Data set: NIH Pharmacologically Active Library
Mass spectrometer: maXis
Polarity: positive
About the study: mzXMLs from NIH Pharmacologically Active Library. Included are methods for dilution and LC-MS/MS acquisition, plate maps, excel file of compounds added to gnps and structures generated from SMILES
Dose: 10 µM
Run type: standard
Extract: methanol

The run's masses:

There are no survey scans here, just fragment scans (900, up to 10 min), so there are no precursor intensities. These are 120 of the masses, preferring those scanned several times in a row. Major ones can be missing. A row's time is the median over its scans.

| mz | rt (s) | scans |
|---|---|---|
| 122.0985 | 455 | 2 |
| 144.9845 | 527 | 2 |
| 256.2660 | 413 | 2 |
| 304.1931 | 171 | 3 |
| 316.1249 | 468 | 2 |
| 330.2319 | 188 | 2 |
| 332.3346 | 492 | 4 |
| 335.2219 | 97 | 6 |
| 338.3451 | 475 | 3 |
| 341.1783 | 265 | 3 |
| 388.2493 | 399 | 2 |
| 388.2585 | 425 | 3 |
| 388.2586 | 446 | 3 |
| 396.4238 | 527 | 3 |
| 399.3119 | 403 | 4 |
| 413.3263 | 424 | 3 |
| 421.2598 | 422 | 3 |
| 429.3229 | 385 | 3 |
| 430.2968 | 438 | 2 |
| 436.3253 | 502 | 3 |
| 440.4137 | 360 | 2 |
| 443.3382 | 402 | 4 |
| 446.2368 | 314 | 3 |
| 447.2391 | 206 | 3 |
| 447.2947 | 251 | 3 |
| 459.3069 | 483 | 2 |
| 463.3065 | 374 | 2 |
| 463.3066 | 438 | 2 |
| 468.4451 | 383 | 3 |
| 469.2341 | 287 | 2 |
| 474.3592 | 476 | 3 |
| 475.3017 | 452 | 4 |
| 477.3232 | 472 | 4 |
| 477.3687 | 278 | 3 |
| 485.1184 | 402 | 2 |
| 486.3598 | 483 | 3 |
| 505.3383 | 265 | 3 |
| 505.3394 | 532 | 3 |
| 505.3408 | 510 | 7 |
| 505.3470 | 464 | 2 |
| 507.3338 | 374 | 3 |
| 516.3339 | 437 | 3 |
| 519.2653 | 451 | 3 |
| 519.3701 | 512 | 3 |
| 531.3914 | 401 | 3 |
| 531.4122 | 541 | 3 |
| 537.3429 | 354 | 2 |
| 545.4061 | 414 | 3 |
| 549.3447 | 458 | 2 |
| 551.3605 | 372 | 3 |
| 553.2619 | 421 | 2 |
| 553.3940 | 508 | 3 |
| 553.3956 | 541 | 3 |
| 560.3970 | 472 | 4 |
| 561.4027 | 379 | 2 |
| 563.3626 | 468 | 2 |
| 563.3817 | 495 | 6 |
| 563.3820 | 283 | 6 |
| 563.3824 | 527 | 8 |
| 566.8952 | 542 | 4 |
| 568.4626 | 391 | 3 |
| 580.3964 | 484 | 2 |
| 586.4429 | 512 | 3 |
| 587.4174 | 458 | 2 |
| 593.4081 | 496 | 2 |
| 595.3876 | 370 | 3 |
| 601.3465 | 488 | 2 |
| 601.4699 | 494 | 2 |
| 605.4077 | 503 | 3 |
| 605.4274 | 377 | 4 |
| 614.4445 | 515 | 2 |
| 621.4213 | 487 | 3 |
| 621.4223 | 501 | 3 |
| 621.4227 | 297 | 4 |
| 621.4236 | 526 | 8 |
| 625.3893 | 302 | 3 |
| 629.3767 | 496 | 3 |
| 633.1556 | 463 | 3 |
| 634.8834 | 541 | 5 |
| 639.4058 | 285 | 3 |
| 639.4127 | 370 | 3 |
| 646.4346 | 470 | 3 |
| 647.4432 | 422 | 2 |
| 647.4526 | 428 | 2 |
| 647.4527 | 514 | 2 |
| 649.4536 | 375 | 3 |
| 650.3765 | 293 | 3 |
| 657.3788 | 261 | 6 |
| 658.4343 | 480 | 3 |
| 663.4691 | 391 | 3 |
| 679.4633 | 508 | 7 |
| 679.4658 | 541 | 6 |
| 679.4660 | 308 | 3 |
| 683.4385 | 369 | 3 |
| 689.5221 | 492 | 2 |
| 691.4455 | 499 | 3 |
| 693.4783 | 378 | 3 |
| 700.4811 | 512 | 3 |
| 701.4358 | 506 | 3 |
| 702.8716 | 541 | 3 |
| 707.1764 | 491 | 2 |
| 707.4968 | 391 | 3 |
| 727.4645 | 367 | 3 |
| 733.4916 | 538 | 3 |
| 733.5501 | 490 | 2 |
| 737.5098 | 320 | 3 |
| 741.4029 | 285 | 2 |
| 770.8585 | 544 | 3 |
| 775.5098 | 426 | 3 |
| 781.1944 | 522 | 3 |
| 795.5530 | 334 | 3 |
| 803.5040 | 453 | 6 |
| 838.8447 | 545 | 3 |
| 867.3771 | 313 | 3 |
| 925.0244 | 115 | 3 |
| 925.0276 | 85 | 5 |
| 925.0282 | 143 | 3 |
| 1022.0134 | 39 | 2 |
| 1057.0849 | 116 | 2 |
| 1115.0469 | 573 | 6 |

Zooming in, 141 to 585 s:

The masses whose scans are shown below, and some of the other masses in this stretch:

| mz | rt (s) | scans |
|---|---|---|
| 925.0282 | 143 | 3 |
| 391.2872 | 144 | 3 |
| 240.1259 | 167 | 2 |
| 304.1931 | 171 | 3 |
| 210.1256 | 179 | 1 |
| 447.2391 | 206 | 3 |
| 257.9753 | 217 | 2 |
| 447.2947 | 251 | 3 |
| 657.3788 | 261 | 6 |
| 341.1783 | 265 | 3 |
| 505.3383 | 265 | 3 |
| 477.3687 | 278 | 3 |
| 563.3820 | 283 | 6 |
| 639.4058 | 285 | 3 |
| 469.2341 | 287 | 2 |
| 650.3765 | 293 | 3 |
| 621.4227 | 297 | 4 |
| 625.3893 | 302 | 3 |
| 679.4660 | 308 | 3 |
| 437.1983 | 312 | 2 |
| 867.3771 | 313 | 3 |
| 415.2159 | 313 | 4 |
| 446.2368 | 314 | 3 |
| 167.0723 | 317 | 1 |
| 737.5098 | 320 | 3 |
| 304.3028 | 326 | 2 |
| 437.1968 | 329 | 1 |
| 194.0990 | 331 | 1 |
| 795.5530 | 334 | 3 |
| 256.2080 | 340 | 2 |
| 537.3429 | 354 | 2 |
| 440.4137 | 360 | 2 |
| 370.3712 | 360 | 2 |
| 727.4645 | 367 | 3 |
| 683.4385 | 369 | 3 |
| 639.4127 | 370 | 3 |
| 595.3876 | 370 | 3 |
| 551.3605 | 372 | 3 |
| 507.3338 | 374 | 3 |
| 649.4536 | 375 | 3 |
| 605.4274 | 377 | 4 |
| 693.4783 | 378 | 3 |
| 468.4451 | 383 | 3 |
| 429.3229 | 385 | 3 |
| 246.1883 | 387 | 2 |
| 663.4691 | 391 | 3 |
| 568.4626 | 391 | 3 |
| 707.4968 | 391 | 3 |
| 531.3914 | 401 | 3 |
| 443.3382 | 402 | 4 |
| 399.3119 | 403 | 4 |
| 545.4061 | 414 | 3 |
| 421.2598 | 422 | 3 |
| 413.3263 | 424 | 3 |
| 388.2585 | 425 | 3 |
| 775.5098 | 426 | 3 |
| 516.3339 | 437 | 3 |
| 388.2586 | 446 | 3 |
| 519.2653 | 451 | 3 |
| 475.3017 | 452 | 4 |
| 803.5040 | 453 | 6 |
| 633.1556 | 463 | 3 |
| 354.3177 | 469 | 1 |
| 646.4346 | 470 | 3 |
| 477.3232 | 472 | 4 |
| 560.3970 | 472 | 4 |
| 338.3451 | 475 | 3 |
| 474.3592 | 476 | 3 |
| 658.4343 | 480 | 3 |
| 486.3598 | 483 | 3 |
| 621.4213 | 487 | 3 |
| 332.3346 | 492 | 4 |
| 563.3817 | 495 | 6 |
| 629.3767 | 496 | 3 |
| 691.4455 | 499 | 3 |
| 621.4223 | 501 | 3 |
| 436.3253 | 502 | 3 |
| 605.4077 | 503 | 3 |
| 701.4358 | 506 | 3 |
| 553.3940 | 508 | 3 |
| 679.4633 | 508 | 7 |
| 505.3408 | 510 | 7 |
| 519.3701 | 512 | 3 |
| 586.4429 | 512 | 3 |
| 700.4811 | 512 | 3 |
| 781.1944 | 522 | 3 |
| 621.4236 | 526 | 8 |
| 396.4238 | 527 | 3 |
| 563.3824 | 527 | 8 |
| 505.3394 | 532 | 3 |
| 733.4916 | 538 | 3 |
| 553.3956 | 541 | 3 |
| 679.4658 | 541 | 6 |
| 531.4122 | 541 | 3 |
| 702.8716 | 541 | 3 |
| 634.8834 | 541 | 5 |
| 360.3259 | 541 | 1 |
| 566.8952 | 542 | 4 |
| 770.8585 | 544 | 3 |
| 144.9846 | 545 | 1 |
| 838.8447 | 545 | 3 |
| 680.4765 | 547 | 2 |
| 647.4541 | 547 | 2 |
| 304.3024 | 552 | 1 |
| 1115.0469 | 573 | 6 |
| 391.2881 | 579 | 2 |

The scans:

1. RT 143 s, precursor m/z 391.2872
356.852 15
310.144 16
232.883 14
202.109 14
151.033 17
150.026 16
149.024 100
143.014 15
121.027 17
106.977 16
[M+H]+ of C24H38O4; a weak lead is Dioctyl Phthalate, CCCCCCCCOC(=O)c1ccccc1C(=O)OCCCCCCCC or something close to it. Some main peaks are unassigned, so the spectrum may be mixed.

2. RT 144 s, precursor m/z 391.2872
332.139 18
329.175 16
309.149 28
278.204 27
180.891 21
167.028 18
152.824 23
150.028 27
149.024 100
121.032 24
C24H39O4+; most likely C24H38O4 as [M+H]+. No structure assigned. Some main peaks are unassigned, so the spectrum may be mixed.

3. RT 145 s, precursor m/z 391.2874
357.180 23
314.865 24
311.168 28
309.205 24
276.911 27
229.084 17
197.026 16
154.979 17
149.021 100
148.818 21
Best ion formula, uncertain: C24H39O4+. This scan alone may not settle the call. Some main peaks are unassigned, so the spectrum may be mixed.

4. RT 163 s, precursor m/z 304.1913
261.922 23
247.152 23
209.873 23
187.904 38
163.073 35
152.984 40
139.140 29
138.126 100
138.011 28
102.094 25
Best ion formula, uncertain: C18H26NO3+. This scan alone may not settle the call. Some main peaks are unassigned, so the spectrum may be mixed.

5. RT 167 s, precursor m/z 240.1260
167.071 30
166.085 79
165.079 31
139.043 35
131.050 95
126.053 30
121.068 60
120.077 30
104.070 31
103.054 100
Best ion formula, uncertain: C12H18NO4+. This scan alone may not settle the call.
Ranked candidates for C12H17NO4 [M+H]+: 0.11 Methyldopate, CCOC(=O)C(C)(N)Cc1ccc(O)c(O)c1 | 0.89 something else
Assigned peaks: 103.054: C8H7+ | 104.070: C4H10NO2+ | 126.053: C6H8NO2+ | 131.050: C9H7O+ | 166.085: C9H12NO2+ | 167.071: C9H11O3+

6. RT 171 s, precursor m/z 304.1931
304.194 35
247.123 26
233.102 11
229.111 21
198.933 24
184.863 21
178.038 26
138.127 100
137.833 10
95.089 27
Likely Methylatropine, C[N+]1(C)C2CCC1CC(OC(=O)C(CO)c1ccccc1)C2 (C18H26NO3, [M]+).

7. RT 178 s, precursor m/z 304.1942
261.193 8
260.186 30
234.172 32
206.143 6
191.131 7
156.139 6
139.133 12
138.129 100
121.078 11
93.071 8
Best ion formula, uncertain: C18H26NO3+. This scan alone may not settle the call.
Assigned peaks: 93.071: C7H9+ | 138.129: C9H16N+ | 156.139: C9H18NO+

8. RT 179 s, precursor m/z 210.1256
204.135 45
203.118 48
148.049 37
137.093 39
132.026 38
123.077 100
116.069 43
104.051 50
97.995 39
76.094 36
The ion is C13H17NNa+. Another ion of the same compound would help confirm this. Some main peaks are unassigned, so the spectrum may be mixed.

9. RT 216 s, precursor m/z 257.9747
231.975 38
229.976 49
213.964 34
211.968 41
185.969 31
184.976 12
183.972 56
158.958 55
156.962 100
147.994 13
C10H6Cl2NO3+; most likely C10H5Cl2NO3 as [M+H]+. No structure assigned. Some main peaks are unassigned, so the spectrum may be mixed.

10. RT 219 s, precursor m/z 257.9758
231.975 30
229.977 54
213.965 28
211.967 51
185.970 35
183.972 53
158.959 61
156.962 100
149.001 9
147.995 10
C10H6Cl2NO3+; most likely C10H5Cl2NO3 as [M+H]+. No structure assigned.
Ranked candidates for C10H5Cl2NO3 [M+H]+: 0.43 5,7-Dichlorokynurenic acid, O=C(O)c1cc(=O)c2c(Cl)cc(Cl)cc2[nH]1 | 0.05 7,8-dichloro-4-oxo-1H-quinoline-2-carboxylic acid, O=C(O)c1cc(=O)c2ccc(Cl)c(Cl)c2[nH]1 | 0.52 something else
Assigned peaks: 156.962: C7H3Cl2+ | 183.972: C8H4Cl2N+ | 211.967: C9H4Cl2NO+ | 229.977: C9H6Cl2NO2+

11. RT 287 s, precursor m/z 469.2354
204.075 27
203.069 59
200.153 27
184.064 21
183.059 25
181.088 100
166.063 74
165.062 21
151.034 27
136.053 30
Tentatively lomerizine, COc1ccc(CN2CCN(C(c3ccc(F)cc3)c3ccc(F)cc3)CC2)c(OC)c1OC (C27H30F2N2O3, [M+H]+).
Ranked candidates for C27H30F2N2O3 [M+H]+: 0.59 lomerizine, COc1ccc(CN2CCN(C(c3ccc(F)cc3)c3ccc(F)cc3)CC2)c(OC)c1OC | 0.41 something else
Assigned peaks: 151.034: C9H5F2+ | 203.069: C12H11O3+

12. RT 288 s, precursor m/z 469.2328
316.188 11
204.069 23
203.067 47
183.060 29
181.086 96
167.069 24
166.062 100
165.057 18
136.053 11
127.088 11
lomerizine, COc1ccc(CN2CCN(C(c3ccc(F)cc3)c3ccc(F)cc3)CC2)c(OC)c1OC; C27H30F2N2O3, [M+H]+. No standard was run. Likely class: Benzene and substituted derivatives.
Ranked candidates for C27H30F2N2O3 [M+H]+: 1.00 lomerizine, COc1ccc(CN2CCN(C(c3ccc(F)cc3)c3ccc(F)cc3)CC2)c(OC)c1OC | 0.00 something else
Assigned peaks: 127.088: C6H11N2O+ | 167.069: C9H11O3+ from *c1ccc(OC)c(OC)c1OC | 181.086: C10H13O3+ from *Cc1ccc(OC)c(OC)c1OC

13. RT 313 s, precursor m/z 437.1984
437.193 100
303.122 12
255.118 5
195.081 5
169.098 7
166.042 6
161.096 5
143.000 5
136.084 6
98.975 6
Best ion formula, uncertain: C24H30NaO6+. Another ion of the same compound would help confirm this.

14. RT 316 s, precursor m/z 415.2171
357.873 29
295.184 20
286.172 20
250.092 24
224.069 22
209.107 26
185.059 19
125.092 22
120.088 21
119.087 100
Best ion formula, uncertain: C24H32ClN2O2+. This scan alone may not settle the call.
Assigned peaks: 119.087: C9H11+ | 185.059: C12H9O2+ | 224.069: C14H10NO2+ | 295.184: C18H28ClO+

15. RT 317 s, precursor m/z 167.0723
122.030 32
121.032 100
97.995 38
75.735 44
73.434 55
Best ion formula, uncertain: C9H11O3+. May be an in-source fragment. Some main peaks are unassigned, so the spectrum may be mixed.

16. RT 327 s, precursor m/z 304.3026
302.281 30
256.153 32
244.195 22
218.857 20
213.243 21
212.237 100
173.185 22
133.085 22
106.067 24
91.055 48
The ion is C21H38N+.

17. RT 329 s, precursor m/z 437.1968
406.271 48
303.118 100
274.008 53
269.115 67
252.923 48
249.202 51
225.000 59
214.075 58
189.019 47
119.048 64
Best ion formula, uncertain: C24H30NaO6+. Another ion of the same compound would help confirm this.

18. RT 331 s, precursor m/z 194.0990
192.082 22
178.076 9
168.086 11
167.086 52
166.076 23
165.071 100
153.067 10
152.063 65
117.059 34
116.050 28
Tentatively 2-Phenylindole, c1ccc(-c2cc3ccccc3[nH]2)cc1 (C14H11N, [M+H]+).
Ranked candidates for C14H11N [M+H]+: 0.57 2-Phenylindole, c1ccc(-c2cc3ccccc3[nH]2)cc1 | 0.43 something else
Assigned peaks: 116.050: C8H6N+ | 165.071: C13H9+ | 167.086: C13H11+

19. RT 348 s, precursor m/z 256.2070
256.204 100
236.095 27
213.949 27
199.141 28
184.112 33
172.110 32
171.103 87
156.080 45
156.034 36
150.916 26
Best ion formula, uncertain: C18H26N+. This scan alone may not settle the call. Some main peaks are unassigned, so the spectrum may be mixed.

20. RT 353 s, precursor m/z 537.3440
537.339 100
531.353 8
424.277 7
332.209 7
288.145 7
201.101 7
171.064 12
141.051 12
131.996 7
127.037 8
Best ion formula, uncertain: C28H50NaO8+. This scan alone may not settle the call.

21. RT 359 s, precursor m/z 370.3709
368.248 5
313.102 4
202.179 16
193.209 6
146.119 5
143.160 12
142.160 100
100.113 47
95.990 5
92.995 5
C23H48NO2+; most likely C23H47NO2 as [M+H]+. No structure assigned.
Ranked candidates for C23H47NO2 [M+H]+: 0.15 CCCCCCCCCCCCOC(=O)CCN(CCCC)CCCC (in silico) | 0.85 something else
Assigned peaks: 100.113: C6H14N+ | 142.160: C9H20N+ | 202.179: C11H24NO2+

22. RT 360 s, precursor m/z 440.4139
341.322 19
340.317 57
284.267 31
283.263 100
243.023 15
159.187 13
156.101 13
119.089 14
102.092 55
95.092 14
Best ion formula, uncertain: C27H54NO3+. This scan alone may not settle the call.

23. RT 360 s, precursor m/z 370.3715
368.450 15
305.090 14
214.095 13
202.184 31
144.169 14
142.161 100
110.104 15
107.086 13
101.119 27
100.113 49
Best ion formula, uncertain: C23H48NO2+. This scan alone may not settle the call. Some main peaks are unassigned, so the spectrum may be mixed.

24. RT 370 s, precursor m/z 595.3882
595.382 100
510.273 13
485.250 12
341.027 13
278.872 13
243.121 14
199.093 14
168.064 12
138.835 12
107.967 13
Best ion formula, uncertain: C33H55O9+. This scan alone may not settle the call.

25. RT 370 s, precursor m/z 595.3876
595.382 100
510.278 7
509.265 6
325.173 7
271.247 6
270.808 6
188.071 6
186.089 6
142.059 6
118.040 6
Best ion formula, uncertain: C33H55O9+. This scan alone may not settle the call.

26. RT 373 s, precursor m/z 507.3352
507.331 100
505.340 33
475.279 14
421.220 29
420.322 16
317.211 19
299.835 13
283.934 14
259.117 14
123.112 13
Best ion formula, uncertain: C29H47O7+. This scan alone may not settle the call. Some main peaks are unassigned, so the spectrum may be mixed.

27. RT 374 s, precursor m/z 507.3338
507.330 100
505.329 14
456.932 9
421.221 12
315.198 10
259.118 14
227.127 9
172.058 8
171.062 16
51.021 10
Best ion formula, uncertain: C29H47O7+. This scan alone may not settle the call.

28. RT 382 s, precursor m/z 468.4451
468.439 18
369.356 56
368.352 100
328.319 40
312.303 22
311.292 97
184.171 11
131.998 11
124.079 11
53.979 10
Likely CCCCCCCCCCCCCCCCCC(=O)OCCN1C(C)(C)CC(O)CC1(C)C or a close isomer (C29H57NO3, [M+H]+). This scan alone may not settle the call.
Assigned peaks: 311.292: C20H39O2+ | 328.319: C20H42NO2+ | 368.352: C23H46NO2+ | 468.439: C29H58NO3+ (precursor)

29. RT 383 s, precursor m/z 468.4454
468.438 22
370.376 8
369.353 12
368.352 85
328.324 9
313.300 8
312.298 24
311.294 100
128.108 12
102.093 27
[M+H]+ of C29H57NO3; a weak lead is CCCCCCCCCCCCCCCCCC(=O)OCCN1C(C)(C)CC(O)CC1(C)C or something close to it.
Assigned peaks: 102.093: C5H12NO+ | 128.108: C7H14NO+ | 311.294: C20H39O2+ | 368.352: C23H46NO2+ | 468.438: C29H58NO3+ (precursor)

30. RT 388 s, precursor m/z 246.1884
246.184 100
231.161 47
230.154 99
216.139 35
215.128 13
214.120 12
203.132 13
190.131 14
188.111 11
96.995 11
Best ion formula, uncertain: C16H24NO+. This scan alone may not settle the call.
Assigned peaks: 216.139: C14H18NO+ | 230.154: C15H20NO+ | 246.184: C16H24NO+ (precursor)

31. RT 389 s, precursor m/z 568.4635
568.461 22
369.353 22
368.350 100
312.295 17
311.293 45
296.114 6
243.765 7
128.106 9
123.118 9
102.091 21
C33H62NO6+; most likely C33H61NO6 as [M+H]+. No structure assigned.
Ranked candidates for C33H61NO6 [M+H]+: 0.22 CCCCCCCCCCCCCCCCCC(=O)OCCN1C(C)(C)CC(OC(=O)CCC(=O)O)CC1(C)C (in silico) | 0.78 something else
Assigned peaks: 102.091: C5H12NO+ | 123.118: C9H15+ | 128.106: C7H14NO+ | 311.293: C20H39O2+ | 368.350: C23H46NO2+ | 568.461: C33H62NO6+ (precursor)

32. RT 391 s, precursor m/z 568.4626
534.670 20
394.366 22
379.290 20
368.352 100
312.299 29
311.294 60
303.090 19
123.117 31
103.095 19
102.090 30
C33H62NO6+; most likely C33H61NO6 as [M+H]+. No structure assigned. This scan alone may not settle the call.
Ranked candidates for C33H61NO6 [M+H]+: 0.18 CCCCCCCCCCCCCCCCCC(=O)OCCN1C(C)(C)CC(OC(=O)CCC(=O)O)CC1(C)C (in silico) | 0.82 something else
Assigned peaks: 102.090: C5H12NO+ | 123.117: C9H15+ | 311.294: C20H39O2+ | 368.352: C23H46NO2+ | 394.366: C25H48NO2+

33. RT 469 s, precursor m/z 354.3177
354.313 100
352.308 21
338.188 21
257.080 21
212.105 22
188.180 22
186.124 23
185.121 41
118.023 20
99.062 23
Best ion formula, uncertain: C23H41NNa+. Another ion of the same compound would help confirm this.

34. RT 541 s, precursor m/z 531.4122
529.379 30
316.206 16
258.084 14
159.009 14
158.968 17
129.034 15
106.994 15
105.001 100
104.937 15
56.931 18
Best ion formula, uncertain: C30H59O5S+. This scan alone may not settle the call. Some main peaks are unassigned, so the spectrum may be mixed.

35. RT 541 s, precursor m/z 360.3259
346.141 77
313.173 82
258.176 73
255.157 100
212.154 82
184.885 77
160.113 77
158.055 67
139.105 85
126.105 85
Best ion formula, uncertain: C22H43NNaO+. Another ion of the same compound would help confirm this. Some main peaks are unassigned, so the spectrum may be mixed.

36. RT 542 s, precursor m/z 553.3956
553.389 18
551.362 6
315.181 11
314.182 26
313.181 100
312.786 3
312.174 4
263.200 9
Best ion formula, uncertain: C30H58NaO5S+.
Ranked candidates for C30H58O5S [M+Na]+: 0.35 Didodecyl 3,3'-sulphinylbispropionate, CCCCCCCCCCCCOC(=O)CC[S+]([O-])CCC(=O)OCCCCCCCCCCCC | 0.65 something else

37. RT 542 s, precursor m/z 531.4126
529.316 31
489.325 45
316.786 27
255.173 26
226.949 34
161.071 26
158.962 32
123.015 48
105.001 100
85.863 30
Best ion formula, uncertain: C30H59O5S+. Some main peaks are unassigned, so the spectrum may be mixed.

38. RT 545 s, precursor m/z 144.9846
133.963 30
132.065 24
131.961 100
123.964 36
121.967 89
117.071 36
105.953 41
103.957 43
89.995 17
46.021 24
Reads as inorganic or metal-containing ion.

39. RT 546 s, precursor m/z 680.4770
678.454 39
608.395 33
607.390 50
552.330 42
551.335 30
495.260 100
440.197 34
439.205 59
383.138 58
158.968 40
Best ion formula, uncertain: C42H67NO4P+. This scan alone may not settle the call.

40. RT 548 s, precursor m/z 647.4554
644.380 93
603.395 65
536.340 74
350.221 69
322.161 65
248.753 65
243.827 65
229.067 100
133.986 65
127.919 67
The ion is C42H64O3P+. This scan alone may not settle the call. Some main peaks are unassigned, so the spectrum may be mixed.

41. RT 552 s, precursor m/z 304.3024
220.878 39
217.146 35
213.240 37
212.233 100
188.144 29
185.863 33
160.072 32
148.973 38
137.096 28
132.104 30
Best ion formula, uncertain: C21H38N+. This scan alone may not settle the call. Some main peaks are unassigned, so the spectrum may be mixed.

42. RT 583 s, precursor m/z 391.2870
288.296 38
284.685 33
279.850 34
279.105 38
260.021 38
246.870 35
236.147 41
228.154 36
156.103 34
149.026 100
Best ion formula, uncertain: C24H39O4+. This scan alone may not settle the call. Some main peaks are unassigned, so the spectrum may be mixed.

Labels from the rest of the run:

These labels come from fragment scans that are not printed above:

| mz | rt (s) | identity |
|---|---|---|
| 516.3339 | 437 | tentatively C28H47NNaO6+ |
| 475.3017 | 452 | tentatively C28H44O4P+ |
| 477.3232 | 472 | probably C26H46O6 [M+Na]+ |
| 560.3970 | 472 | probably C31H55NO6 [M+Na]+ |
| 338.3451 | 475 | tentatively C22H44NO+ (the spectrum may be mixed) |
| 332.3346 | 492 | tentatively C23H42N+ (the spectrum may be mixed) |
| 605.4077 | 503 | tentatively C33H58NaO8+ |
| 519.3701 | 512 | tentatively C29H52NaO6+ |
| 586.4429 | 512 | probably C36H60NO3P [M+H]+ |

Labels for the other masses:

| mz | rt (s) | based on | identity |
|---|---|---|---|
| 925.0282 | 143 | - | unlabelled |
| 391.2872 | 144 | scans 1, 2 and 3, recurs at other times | tentatively Dioctyl Phthalate or an isomer, C24H38O4 [M+H]+ (the spectrum may be mixed), usually a lab contaminant (perhaps background, or a peak's tail) |
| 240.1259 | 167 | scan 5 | tentatively C12H18NO4+ |
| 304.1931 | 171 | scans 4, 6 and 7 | likely Methylatropine, C18H26NO3 [M]+ |
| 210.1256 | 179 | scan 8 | probably C13H17NNa+ (the spectrum may be mixed) |
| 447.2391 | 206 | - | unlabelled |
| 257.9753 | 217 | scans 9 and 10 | probably C10H5Cl2NO3 [M+H]+ (the spectrum may be mixed) |
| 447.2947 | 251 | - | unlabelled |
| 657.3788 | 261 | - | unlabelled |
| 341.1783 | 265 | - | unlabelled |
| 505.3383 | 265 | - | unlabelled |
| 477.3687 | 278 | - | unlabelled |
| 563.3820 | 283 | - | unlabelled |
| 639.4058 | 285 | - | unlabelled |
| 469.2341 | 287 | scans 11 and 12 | lomerizine, C27H30F2N2O3 [M+H]+ |
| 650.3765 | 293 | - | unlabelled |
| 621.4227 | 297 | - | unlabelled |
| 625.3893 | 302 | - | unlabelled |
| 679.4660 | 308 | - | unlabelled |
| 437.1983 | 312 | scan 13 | tentatively C24H30NaO6+ |
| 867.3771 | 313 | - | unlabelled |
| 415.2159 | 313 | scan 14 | tentatively C24H32ClN2O2+ |
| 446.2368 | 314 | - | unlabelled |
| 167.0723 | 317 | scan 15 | tentatively C9H11O3+ (the spectrum may be mixed) |
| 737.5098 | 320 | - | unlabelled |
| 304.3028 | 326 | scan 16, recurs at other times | probably C21H38N+ (perhaps background, or a peak's tail) |
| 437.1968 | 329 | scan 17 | tentatively C24H30NaO6+ |
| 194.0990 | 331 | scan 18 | tentatively 2-Phenylindole, C14H11N [M+H]+ |
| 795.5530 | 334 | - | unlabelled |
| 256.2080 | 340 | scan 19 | tentatively C18H26N+ (the spectrum may be mixed) |
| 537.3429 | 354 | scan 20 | tentatively C28H50NaO8+, in a PEG-type series, so probably a contaminant |
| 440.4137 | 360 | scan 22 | tentatively C27H54NO3+ |
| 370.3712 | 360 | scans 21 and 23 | probably C23H47NO2 [M+H]+ |
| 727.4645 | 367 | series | probably a PEG-type polymer or detergent, one of a series 44.026 Da apart in neutral mass |
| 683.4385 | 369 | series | probably a PEG-type polymer or detergent, one of a series 44.026 Da apart in neutral mass |
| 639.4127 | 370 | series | probably a PEG-type polymer or detergent, one of a series 44.026 Da apart in neutral mass |
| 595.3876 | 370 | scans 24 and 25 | tentatively C33H55O9+, in a PEG-type series, so probably a contaminant |
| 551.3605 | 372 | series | probably a PEG-type polymer or detergent, one of a series 44.026 Da apart in neutral mass |
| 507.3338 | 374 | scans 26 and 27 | tentatively C29H47O7+ (the spectrum may be mixed), in a PEG-type series, so probably a contaminant |
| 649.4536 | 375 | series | probably a PEG-type polymer or detergent, one of a series 44.026 Da apart in neutral mass |
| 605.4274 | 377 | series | probably a PEG-type polymer or detergent, one of a series 44.026 Da apart in neutral mass |
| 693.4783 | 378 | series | probably a PEG-type polymer or detergent, one of a series 44.026 Da apart in neutral mass |
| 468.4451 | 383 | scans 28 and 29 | likely CCCCCCCCCCCCCCCCCC(=O)OCCN1C(C)(C)CC(O)CC1(C)C or an isomer, C29H57NO3 [M+H]+, usually a lab contaminant |
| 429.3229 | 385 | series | probably a PEG-type polymer or detergent, one of a series 44.026 Da apart in neutral mass |
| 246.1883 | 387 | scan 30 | tentatively C16H24NO+ |
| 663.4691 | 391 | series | probably a PEG-type polymer or detergent, one of a series 44.026 Da apart in neutral mass |
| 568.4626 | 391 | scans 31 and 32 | probably C33H61NO6 [M+H]+ |
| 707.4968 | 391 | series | probably a PEG-type polymer or detergent, one of a series 44.026 Da apart in neutral mass |
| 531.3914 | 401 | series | probably a PEG-type polymer or detergent, one of a series 44.026 Da apart in neutral mass |
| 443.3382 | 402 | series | probably a PEG-type polymer or detergent, one of a series 44.026 Da apart in neutral mass |
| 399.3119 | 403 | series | probably a PEG-type polymer or detergent, one of a series 44.026 Da apart in neutral mass |
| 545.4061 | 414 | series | probably a PEG-type polymer or detergent, one of a series 44.026 Da apart in neutral mass |
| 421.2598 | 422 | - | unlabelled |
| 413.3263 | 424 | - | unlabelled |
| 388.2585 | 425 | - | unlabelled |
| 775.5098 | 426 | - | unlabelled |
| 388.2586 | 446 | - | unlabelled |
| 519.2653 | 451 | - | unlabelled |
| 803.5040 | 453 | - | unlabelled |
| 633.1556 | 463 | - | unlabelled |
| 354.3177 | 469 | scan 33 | tentatively C23H41NNa+ |
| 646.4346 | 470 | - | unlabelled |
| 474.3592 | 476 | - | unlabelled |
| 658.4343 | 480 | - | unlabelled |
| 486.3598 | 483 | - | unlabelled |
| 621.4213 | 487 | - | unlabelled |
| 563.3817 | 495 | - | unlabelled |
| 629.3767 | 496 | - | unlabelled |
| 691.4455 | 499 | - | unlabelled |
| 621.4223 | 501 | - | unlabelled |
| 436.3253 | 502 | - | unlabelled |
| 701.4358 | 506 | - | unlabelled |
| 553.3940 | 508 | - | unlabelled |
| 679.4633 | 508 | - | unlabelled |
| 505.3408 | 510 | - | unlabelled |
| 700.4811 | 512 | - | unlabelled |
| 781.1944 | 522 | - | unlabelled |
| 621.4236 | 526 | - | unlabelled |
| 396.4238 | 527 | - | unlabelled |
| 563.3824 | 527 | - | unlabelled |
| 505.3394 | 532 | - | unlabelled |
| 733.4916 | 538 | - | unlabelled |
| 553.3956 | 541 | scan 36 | tentatively C30H58NaO5S+ |
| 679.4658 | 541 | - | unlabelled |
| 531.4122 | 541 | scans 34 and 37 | tentatively C30H59O5S+ (the spectrum may be mixed) |
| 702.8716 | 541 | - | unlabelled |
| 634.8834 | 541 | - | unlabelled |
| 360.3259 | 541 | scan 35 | tentatively C22H43NNaO+ (the spectrum may be mixed) |
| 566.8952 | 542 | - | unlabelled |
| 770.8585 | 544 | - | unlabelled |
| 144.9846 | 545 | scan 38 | probably an inorganic or metal-containing ion |
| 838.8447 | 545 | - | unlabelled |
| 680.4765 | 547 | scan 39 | tentatively C42H67NO4P+ |
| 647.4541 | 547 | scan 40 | probably C42H64O3P+ (the spectrum may be mixed) |
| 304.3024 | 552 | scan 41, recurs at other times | tentatively C21H38N+ (the spectrum may be mixed) (perhaps background, or a peak's tail) |
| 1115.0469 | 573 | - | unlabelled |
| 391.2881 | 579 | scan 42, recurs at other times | tentatively C24H39O4+ (the spectrum may be mixed) (perhaps background, or a peak's tail) |